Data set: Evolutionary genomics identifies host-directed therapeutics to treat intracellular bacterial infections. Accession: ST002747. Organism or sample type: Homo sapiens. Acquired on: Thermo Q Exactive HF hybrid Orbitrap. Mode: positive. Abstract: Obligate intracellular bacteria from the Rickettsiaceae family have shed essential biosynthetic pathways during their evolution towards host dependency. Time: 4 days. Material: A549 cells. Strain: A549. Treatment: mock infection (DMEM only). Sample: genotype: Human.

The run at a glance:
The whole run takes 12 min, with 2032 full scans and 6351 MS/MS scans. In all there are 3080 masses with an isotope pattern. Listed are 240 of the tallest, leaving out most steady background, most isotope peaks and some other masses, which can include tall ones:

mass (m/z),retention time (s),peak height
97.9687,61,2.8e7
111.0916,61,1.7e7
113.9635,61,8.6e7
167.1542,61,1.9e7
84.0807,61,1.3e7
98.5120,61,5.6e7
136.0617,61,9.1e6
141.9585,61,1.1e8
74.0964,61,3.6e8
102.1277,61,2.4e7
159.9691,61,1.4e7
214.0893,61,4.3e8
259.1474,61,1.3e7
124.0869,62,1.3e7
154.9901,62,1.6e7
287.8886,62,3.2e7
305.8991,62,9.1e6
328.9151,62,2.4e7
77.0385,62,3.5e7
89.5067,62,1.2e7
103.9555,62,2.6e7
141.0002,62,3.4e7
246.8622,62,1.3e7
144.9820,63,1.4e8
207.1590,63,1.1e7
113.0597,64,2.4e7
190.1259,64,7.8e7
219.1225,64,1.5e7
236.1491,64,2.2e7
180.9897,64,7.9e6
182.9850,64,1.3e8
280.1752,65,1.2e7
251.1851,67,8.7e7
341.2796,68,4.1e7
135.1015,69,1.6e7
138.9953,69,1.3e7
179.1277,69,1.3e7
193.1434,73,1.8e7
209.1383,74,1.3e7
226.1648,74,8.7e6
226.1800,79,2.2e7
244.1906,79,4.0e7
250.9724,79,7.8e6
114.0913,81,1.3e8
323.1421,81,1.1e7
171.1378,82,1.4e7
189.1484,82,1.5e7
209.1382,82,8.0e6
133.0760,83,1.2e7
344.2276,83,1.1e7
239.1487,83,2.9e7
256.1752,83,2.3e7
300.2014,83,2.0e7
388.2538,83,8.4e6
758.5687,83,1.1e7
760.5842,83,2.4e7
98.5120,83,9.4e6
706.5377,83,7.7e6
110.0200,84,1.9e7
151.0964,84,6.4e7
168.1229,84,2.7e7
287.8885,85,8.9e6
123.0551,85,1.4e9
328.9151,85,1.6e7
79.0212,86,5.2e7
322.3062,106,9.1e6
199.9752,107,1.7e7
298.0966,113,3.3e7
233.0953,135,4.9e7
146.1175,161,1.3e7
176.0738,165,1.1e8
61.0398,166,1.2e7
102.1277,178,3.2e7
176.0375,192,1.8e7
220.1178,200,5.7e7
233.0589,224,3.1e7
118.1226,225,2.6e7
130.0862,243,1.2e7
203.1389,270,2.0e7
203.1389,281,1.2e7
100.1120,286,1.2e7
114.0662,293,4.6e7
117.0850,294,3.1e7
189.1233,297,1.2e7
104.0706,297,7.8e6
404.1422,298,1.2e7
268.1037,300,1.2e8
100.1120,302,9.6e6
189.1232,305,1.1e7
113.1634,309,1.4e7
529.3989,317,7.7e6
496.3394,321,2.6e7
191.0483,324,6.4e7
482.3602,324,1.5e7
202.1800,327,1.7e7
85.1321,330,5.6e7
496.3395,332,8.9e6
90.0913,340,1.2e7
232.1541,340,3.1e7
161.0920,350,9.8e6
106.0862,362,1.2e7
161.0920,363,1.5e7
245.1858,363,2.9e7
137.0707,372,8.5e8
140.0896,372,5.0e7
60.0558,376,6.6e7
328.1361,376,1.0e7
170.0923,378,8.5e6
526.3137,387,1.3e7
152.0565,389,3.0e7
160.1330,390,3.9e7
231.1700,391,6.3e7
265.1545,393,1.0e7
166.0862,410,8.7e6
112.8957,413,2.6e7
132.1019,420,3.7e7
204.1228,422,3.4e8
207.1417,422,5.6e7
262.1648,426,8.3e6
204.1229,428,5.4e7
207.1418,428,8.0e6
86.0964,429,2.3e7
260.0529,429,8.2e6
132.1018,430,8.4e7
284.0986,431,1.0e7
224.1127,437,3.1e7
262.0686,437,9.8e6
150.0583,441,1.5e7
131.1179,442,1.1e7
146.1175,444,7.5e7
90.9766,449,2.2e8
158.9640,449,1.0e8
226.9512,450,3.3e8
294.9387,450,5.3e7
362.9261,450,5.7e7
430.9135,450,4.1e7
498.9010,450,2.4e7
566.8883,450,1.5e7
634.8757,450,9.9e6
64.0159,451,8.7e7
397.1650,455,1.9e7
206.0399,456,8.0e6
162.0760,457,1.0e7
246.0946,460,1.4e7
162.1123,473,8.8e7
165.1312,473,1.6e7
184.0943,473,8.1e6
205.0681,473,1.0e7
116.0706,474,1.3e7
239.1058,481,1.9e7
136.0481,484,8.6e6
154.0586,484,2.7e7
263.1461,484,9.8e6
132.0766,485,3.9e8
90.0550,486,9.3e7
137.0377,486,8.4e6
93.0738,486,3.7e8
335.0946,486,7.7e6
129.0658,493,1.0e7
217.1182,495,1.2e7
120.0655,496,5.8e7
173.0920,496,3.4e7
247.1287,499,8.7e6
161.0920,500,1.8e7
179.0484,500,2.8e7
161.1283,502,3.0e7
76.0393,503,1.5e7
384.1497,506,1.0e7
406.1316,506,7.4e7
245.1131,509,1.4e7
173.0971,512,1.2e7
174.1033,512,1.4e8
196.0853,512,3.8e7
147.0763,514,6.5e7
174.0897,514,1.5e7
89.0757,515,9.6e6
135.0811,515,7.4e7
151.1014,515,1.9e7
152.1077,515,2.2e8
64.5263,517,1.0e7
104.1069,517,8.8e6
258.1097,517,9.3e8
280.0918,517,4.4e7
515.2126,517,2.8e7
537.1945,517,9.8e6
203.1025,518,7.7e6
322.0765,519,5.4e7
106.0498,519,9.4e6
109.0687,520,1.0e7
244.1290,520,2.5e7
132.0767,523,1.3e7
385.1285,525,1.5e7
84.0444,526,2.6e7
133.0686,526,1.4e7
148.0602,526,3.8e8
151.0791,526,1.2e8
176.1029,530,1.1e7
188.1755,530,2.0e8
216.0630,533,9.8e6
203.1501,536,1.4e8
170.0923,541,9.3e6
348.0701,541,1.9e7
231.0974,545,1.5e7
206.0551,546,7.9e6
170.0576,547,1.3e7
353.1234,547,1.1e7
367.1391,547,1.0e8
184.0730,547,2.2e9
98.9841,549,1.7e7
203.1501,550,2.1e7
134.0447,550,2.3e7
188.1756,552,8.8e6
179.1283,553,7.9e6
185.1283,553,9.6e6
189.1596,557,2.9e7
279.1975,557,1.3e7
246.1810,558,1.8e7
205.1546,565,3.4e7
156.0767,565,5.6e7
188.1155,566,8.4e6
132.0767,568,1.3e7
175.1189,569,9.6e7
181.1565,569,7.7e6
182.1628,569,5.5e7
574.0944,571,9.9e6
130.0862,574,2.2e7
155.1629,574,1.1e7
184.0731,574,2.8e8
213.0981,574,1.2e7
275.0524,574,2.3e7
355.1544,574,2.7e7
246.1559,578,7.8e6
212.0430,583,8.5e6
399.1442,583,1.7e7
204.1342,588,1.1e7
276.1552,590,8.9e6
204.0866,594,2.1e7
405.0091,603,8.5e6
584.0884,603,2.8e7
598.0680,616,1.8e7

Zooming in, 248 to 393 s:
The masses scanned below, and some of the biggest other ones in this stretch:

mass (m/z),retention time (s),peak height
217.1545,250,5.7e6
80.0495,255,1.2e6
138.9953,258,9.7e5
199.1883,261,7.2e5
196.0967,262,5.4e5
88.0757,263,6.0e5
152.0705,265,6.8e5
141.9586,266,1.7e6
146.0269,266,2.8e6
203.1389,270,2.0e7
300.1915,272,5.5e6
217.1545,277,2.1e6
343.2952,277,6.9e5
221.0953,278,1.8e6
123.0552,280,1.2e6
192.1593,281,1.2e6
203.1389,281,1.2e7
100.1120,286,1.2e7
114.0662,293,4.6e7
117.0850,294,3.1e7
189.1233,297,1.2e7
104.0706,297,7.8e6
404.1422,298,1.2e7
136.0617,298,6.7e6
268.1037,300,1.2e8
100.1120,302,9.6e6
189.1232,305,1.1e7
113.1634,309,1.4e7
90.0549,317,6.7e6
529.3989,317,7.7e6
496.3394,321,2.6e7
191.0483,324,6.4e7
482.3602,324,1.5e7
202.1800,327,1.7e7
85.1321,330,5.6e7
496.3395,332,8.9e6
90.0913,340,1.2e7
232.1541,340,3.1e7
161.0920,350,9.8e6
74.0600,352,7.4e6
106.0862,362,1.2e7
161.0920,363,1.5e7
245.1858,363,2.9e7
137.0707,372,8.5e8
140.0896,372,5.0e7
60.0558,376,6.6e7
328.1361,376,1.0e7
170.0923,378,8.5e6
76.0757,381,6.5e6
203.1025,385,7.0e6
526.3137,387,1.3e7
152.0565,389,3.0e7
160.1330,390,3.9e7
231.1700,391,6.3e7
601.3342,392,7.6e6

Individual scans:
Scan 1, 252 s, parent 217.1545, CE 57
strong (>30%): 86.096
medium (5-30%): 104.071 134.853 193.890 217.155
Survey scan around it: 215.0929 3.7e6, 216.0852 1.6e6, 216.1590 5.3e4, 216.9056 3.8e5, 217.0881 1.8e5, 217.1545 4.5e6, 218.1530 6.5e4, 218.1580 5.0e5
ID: C10H21N2O3+; most likely C10H20N2O3 as [M+H]+. No structure assigned. (p = 0.99). Likely class: Carboxylic acids and derivatives.
Structure candidates for C10H20N2O3 [M+H]+, most likely first:
ethyl 2-[[(2S)-2-amino-4-methylpentanoyl]amino]acetate, CCOC(=O)CNC(=O)C(N)CC(C)C, p=0.05
COC(=O)C(C)NC(=O)C(N)CC(C)C, p=0.03
4-[[(2S)-2-amino-4-methylpentanoyl]amino]butanoic acid, CC(C)CC(N)C(=O)NCCCC(=O)O (in silico), p=0.03
not listed, p=0.89
Peaks:
86.096 C5H12N+ loss of C5H9NO3
104.071 C4H10NO2+ loss of C6H11NO
217.155 C10H21N2O3+ precursor

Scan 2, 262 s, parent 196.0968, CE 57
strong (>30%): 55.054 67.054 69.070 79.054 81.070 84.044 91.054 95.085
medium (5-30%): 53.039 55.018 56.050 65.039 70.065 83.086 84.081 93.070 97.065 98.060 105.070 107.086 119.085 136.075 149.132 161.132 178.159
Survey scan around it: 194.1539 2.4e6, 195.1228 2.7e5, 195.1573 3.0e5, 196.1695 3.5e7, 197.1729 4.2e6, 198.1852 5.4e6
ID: C10H14NO3+; most likely C10H13NO3 as [M+H]+. No structure assigned. (p = 0.95).
Structure candidates for C10H13NO3 [M+H]+, most likely first:
Tyrosine methyl ester, COC(=O)C(N)Cc1ccc(O)cc1, p=0.12
not listed, p=0.88
Peaks:
53.039 C4H5+ loss of C6H9NO3
55.018 C3H3O+ loss of C7H11NO2
55.054 C4H7+ loss of C6H7NO3
56.050 C3H6N+ loss of C7H8O3
65.039 C5H5+ loss of C5H9NO3
67.054 C5H7+ loss of C5H7NO3
69.070 C5H9+ loss of C5H5NO3
70.065 C4H8N+ loss of C6H6O3
79.054 C6H7+ loss of C4H7NO3
81.070 C6H9+ loss of C4H5NO3
83.086 C6H11+ loss of C4H3NO3
84.044 C4H6NO+ loss of C6H8O2
84.081 C5H10N+ loss of C5H4O3
91.054 C7H7+ loss of C3H7NO3
93.070 C7H9+ loss of C3H5NO3
95.085 C7H11+ loss of C3H3NO3
97.065 C6H9O+ loss of C4H5NO2
98.060 C5H8NO+ loss of C5H6O2
105.070 C8H9+ loss of C2H5NO3
107.086 C8H11+ loss of C2H3NO3
119.085 C9H11+ loss of CH3NO3
136.075 C8H10NO+ loss of C2H4O2

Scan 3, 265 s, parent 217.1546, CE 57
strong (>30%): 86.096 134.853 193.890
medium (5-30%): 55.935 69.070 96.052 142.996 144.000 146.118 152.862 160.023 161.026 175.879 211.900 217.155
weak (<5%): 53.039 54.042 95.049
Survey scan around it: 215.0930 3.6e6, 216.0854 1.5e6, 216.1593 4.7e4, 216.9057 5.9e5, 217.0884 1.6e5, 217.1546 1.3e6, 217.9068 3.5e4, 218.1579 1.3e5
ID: C10H21N2O3+; most likely C10H20N2O3 as [M+H]+. No structure assigned. Much of the strong signal is not assigned to this ion.

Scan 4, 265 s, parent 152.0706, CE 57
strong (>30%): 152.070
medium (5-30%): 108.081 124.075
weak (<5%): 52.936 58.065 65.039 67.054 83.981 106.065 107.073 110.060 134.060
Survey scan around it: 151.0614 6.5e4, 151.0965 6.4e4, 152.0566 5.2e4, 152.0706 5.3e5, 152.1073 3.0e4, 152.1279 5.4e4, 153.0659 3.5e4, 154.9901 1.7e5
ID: Composition C8H10NO2+; not identified further. (p = 1.00).
Structure candidates, most likely first:
2,6-dimethylpyridine-4-carboxylic acid, Cc1cc(C(=O)O)cc(C)n1 as [M+H]+, p=0.17
1,5-dimethylpyridin-1-ium-3-carboxylic acid, Cc1cc(C(=O)O)c[n+](C)c1 as [M]+, p=0.05
not listed, p=0.78
Peaks:
65.039 C5H5+ loss of C3H5NO2
67.054 C5H7+ loss of C3H3NO2
106.065 C7H8N+ loss of CH2O2
107.073 C7H9N+•
108.081 C7H10N+ loss of CO2
110.060 C6H8NO+ loss of C2H2O
124.075 C7H10NO+ loss of CO
134.060 C8H8NO+ loss of H2O
152.070 C8H10NO2+ precursor

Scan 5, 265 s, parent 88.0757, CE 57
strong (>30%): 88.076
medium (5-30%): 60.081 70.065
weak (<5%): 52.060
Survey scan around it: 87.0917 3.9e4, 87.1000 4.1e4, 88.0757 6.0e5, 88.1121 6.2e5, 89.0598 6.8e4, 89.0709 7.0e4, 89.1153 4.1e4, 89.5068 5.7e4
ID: C4H10NO+; most likely C4H9NO as [M+H]+. No structure assigned. (p = 0.77) The spectrum may be mixed.
Structure candidates for C4H9NO [M+H]+, most likely first:
2-(1-Aziridinyl)ethanol, OCCN1CC1, p=0.26
(1-methylaziridin-2-yl)methanol, CN1CC1CO, p=0.04
1-(methylamino)prop-2-en-1-ol, C=CC(O)NC, p=0.03
not listed, p=0.67
Peaks:
60.081 C3H10N+ loss of CO
70.065 C4H8N+ loss of H2O
88.076 C4H10NO+ precursor

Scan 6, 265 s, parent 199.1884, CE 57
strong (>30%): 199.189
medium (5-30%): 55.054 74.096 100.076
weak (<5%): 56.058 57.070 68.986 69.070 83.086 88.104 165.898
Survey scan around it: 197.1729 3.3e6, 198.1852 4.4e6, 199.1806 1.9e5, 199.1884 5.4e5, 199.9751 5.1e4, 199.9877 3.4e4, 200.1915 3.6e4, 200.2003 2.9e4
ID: [M+H]+ of C12H23NO; best candidate, uncertain: Azacyclotridecan-2-one, O=C1CCCCCCCCCCCN1. The selected precursor is its M+1 isotope peak. (p = 0.58)

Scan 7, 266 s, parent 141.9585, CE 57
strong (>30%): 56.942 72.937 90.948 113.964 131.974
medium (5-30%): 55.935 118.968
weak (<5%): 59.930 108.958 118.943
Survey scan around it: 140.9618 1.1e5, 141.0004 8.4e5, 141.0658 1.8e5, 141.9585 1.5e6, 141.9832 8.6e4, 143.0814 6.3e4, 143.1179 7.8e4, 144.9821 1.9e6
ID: Reads as inorganic or metal-containing ion. (p = 0.80)

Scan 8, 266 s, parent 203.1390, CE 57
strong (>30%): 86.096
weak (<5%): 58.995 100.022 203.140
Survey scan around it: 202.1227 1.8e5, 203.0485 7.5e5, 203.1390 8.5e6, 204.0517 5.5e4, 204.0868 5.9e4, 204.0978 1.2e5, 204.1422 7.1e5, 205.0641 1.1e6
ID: Ion formula probably C9H19N2O3+. (p = 0.90).
Structure candidates for C9H18N2O3 [M+H]+, most likely first:
Leu-ala, CC(C)CC(N)C(=O)NC(C)C(=O)O, p=0.24
Ala-Leu, CC(C)CC(NC(=O)C(C)N)C(=O)O, p=0.04
not listed, p=0.72
Peaks:
86.096 C5H12N+ loss of C4H7NO3
203.140 C9H19N2O3+ precursor

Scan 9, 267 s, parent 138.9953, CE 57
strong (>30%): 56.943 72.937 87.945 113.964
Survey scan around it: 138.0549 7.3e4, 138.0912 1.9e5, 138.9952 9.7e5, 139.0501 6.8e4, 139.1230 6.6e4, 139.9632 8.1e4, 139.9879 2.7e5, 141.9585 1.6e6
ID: Reads as inorganic or metal-containing ion. (p = 0.65)

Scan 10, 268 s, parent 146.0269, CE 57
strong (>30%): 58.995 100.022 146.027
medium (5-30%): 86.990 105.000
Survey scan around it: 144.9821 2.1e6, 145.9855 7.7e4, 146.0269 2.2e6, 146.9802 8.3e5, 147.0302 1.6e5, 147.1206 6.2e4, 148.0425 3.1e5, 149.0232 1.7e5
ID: Composition C5H8NO2S+; not identified further. (p = 1.00).
Peaks:
58.995 C2H3S+ loss of C3H5NO2
86.990 C3H3OS+ loss of C2H5NO
100.022 C4H6NS+ loss of CH2O2
105.000 C3H5O2S+ loss of C2H3N
146.027 C5H8NO2S+ precursor

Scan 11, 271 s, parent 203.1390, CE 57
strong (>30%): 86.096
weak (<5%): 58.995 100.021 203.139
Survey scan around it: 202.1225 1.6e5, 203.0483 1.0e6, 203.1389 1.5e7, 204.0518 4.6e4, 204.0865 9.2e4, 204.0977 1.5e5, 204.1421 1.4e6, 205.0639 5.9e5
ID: Composition C9H19N2O3+; not identified further. (p = 0.90). Likely class: Carboxylic acids and derivatives.
Peaks:
86.096 C5H12N+ loss of C4H7NO3
203.139 C9H19N2O3+ precursor

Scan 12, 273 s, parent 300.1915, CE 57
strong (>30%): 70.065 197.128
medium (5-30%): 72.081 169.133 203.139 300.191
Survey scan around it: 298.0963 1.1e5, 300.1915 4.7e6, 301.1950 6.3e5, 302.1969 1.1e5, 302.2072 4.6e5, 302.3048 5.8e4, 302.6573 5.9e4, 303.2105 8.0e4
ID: C14H26N3O4+; most likely C14H25N3O4 as [M+H]+. No structure assigned. (p = 0.96). Likely class: Carboxylic acids and derivatives.
Peaks:
70.065 C4H8N+
72.081 C4H10N+
169.133 C9H17N2O+ loss of C5H9NO3
197.128 C10H17N2O2+ loss of C4H9NO2
203.139 C9H19N2O3+ loss of C5H7NO
300.191 C14H26N3O4+ precursor

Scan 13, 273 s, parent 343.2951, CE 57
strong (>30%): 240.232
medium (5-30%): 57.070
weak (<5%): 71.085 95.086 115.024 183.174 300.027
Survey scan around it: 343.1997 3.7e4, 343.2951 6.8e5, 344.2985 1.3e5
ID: Composition C19H39N2O3+; not identified further. (p = 1.00).
Peaks:
57.070 C4H9+
183.174 C12H23O+ loss of C7H16N2O2
240.232 C15H30NO+ loss of C4H9NO2

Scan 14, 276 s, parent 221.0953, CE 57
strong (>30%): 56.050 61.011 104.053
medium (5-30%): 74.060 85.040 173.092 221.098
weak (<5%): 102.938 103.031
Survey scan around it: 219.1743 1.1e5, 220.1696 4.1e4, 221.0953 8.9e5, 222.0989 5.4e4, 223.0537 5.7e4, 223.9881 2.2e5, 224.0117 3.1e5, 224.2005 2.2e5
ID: C8H17N2O3S+; most likely C8H16N2O3S as [M+H]+. No structure assigned. (p = 0.99). Likely class: Carboxylic acids and derivatives.
Structure candidates for C8H16N2O3S [M+H]+, most likely first:
H-Met-Ala-OH, CSCCC(N)C(=O)NC(C)C(=O)O, p=0.43
Alanyl-methionine, CSCCC(NC(=O)C(C)N)C(=O)O, p=0.21
not listed, p=0.36
Peaks:
56.050 C3H6N+ loss of C5H11NO3S
61.011 C2H5S+ loss of C6H12N2O3
74.060 C3H8NO+ loss of C5H9NO2S
85.040 C3H5N2O+ loss of C5H12O2S
104.053 C4H10NS+ loss of C4H7NO3
173.092 C7H13N2O3+ loss of CH4S
221.098 C8H17N2O3S+ precursor

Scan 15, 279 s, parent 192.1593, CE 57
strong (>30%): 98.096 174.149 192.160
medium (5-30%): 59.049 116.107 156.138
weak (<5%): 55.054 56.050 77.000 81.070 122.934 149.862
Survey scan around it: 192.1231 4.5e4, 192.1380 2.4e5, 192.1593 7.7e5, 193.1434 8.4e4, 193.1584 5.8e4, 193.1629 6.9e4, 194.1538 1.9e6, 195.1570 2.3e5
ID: Putatively Triisopropanolamine (C9H21NO3, [M+H]+): CC(O)CN(CC(C)O)CC(C)O.
Peaks:
59.049 C3H7O+ loss of C6H15NO2
81.070 C6H9+
98.096 C6H12N+
116.107 C6H14NO+ loss of C3H8O2
156.138 C9H18NO+ loss of 2 H2O
174.149 C9H20NO2+ loss of H2O
192.160 C9H22NO3+ precursor

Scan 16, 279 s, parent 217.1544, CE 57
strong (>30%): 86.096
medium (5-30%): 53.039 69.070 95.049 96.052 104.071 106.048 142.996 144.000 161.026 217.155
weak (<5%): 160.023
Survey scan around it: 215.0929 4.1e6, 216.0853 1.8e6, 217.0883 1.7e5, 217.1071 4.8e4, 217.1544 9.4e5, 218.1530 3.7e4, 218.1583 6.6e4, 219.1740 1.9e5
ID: C10H21N2O3+; most likely C10H20N2O3 as [M+H]+. No structure assigned. (p = 0.95). Likely class: Carboxylic acids and derivatives.
Structure candidates for C10H20N2O3 [M+H]+, most likely first:
ethyl 2-[[(2S)-2-amino-4-methylpentanoyl]amino]acetate, CCOC(=O)CNC(=O)C(N)CC(C)C, p=0.05
COC(=O)C(C)NC(=O)C(N)CC(C)C, p=0.03
4-[[(2S)-2-amino-4-methylpentanoyl]amino]butanoic acid, CC(C)CC(N)C(=O)NCCCC(=O)O (in silico), p=0.03
not listed, p=0.89
Peaks:
53.039 C4H5+ loss of C6H16N2O3
69.070 C5H9+ loss of C5H12N2O3
86.096 C5H12N+ loss of C5H9NO3
95.049 C6H7O+
104.071 C4H10NO2+ loss of C6H11NO
217.155 C10H21N2O3+ precursor

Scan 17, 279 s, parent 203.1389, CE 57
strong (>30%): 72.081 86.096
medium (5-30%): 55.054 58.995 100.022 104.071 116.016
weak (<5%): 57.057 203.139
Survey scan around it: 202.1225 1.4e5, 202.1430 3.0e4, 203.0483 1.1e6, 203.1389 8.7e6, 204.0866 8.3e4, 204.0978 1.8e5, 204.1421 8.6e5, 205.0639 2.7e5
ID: Composition C9H19N2O3+; not identified further. (p = 1.00). Likely class: Carboxylic acids and derivatives.
Peaks:
55.054 C4H7+ loss of C5H12N2O3
72.081 C4H10N+ loss of C5H9NO3
86.096 C5H12N+ loss of C4H7NO3
104.071 C4H10NO2+ loss of C5H9NO
203.139 C9H19N2O3+ precursor

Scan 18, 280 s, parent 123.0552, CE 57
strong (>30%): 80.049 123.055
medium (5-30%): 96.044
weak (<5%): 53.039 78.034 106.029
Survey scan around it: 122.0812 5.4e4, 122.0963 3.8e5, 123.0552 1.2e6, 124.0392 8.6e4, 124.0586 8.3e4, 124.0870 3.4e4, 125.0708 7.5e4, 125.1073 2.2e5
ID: Neutral formula C6H6N2O ([M+H]+); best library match Nicotinamide, SMILES NC(=O)c1cccnc1. No standard was run, so an isomer is possible.
Peaks:
53.039 C4H5+ loss of C2H2N2O
78.034 C5H4N+ loss of CH3NO
80.049 C5H6N+ loss of HNCO
96.044 C5H6NO+ loss of HCN
106.029 C6H4NO+ loss of NH3
123.055 C6H7N2O+ precursor

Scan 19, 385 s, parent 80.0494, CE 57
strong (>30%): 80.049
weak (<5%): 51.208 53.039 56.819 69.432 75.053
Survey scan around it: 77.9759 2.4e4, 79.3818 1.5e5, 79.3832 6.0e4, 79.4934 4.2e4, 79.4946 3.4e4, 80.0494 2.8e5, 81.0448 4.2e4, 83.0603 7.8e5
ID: Composition C5H6N+; not identified further. Possibly formed in the source.

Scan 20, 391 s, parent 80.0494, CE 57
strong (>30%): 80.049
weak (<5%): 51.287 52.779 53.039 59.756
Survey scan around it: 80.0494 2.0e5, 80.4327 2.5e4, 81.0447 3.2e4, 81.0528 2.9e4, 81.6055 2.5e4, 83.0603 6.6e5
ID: Composition C5H6N+; not identified further. This scan alone may not settle the call.

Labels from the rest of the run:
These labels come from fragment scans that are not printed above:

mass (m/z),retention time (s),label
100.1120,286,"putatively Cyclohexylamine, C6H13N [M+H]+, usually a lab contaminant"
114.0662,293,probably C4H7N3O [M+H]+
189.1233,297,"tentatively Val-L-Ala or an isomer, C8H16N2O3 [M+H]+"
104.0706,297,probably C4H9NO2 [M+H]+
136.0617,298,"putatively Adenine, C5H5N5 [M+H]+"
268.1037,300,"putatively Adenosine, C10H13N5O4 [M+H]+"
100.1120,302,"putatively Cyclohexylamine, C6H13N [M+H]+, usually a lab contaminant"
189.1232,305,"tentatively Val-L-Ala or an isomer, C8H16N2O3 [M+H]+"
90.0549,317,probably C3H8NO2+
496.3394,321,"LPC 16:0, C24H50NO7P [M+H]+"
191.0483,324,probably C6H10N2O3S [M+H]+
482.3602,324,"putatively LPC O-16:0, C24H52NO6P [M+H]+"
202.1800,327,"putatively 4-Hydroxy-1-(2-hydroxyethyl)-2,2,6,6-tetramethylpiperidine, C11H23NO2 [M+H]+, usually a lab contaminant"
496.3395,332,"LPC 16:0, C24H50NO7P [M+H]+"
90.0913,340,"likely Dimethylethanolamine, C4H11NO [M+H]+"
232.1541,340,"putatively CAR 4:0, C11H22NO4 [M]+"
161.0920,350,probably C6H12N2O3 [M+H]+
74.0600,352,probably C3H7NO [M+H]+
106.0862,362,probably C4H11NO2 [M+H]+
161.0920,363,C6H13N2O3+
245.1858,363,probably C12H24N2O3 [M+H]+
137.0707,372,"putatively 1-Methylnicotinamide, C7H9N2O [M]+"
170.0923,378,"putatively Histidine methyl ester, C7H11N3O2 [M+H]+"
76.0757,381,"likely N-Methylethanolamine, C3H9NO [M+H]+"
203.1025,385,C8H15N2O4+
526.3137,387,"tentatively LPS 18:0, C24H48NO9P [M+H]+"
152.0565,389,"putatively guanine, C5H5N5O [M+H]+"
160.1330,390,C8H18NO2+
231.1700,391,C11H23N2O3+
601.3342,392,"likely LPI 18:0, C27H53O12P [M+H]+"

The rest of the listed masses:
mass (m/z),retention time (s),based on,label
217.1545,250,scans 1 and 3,probably C10H20N2O3 [M+H]+
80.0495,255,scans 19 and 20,probably C5H6N+
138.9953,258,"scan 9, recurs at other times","probably an inorganic or metal-containing ion (perhaps background, or a peak's tail)"
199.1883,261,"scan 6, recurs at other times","perhaps an isotope peak of C12H24NO+ (perhaps background, or a peak's tail)"
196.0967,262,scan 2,probably C10H13NO3 [M+H]+
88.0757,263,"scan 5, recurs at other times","probably C4H9NO [M+H]+ (the spectrum may be mixed) (perhaps background, or a peak's tail)"
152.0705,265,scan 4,C8H10NO2+
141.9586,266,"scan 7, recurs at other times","probably an inorganic or metal-containing ion (perhaps background, or a peak's tail)"
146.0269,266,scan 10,C5H8NO2S+
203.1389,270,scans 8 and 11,tentatively C9H19N2O3+
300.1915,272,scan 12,probably C14H25N3O4 [M+H]+
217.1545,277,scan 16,probably C10H20N2O3 [M+H]+
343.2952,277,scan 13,C19H39N2O3+
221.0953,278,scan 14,probably C8H16N2O3S [M+H]+
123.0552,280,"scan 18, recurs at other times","putatively Nicotinamide, C6H6N2O [M+H]+ (perhaps background, or a peak's tail)"
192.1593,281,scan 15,"putatively Triisopropanolamine, C9H21NO3 [M+H]+, usually a lab contaminant"
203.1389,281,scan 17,C9H19N2O3+
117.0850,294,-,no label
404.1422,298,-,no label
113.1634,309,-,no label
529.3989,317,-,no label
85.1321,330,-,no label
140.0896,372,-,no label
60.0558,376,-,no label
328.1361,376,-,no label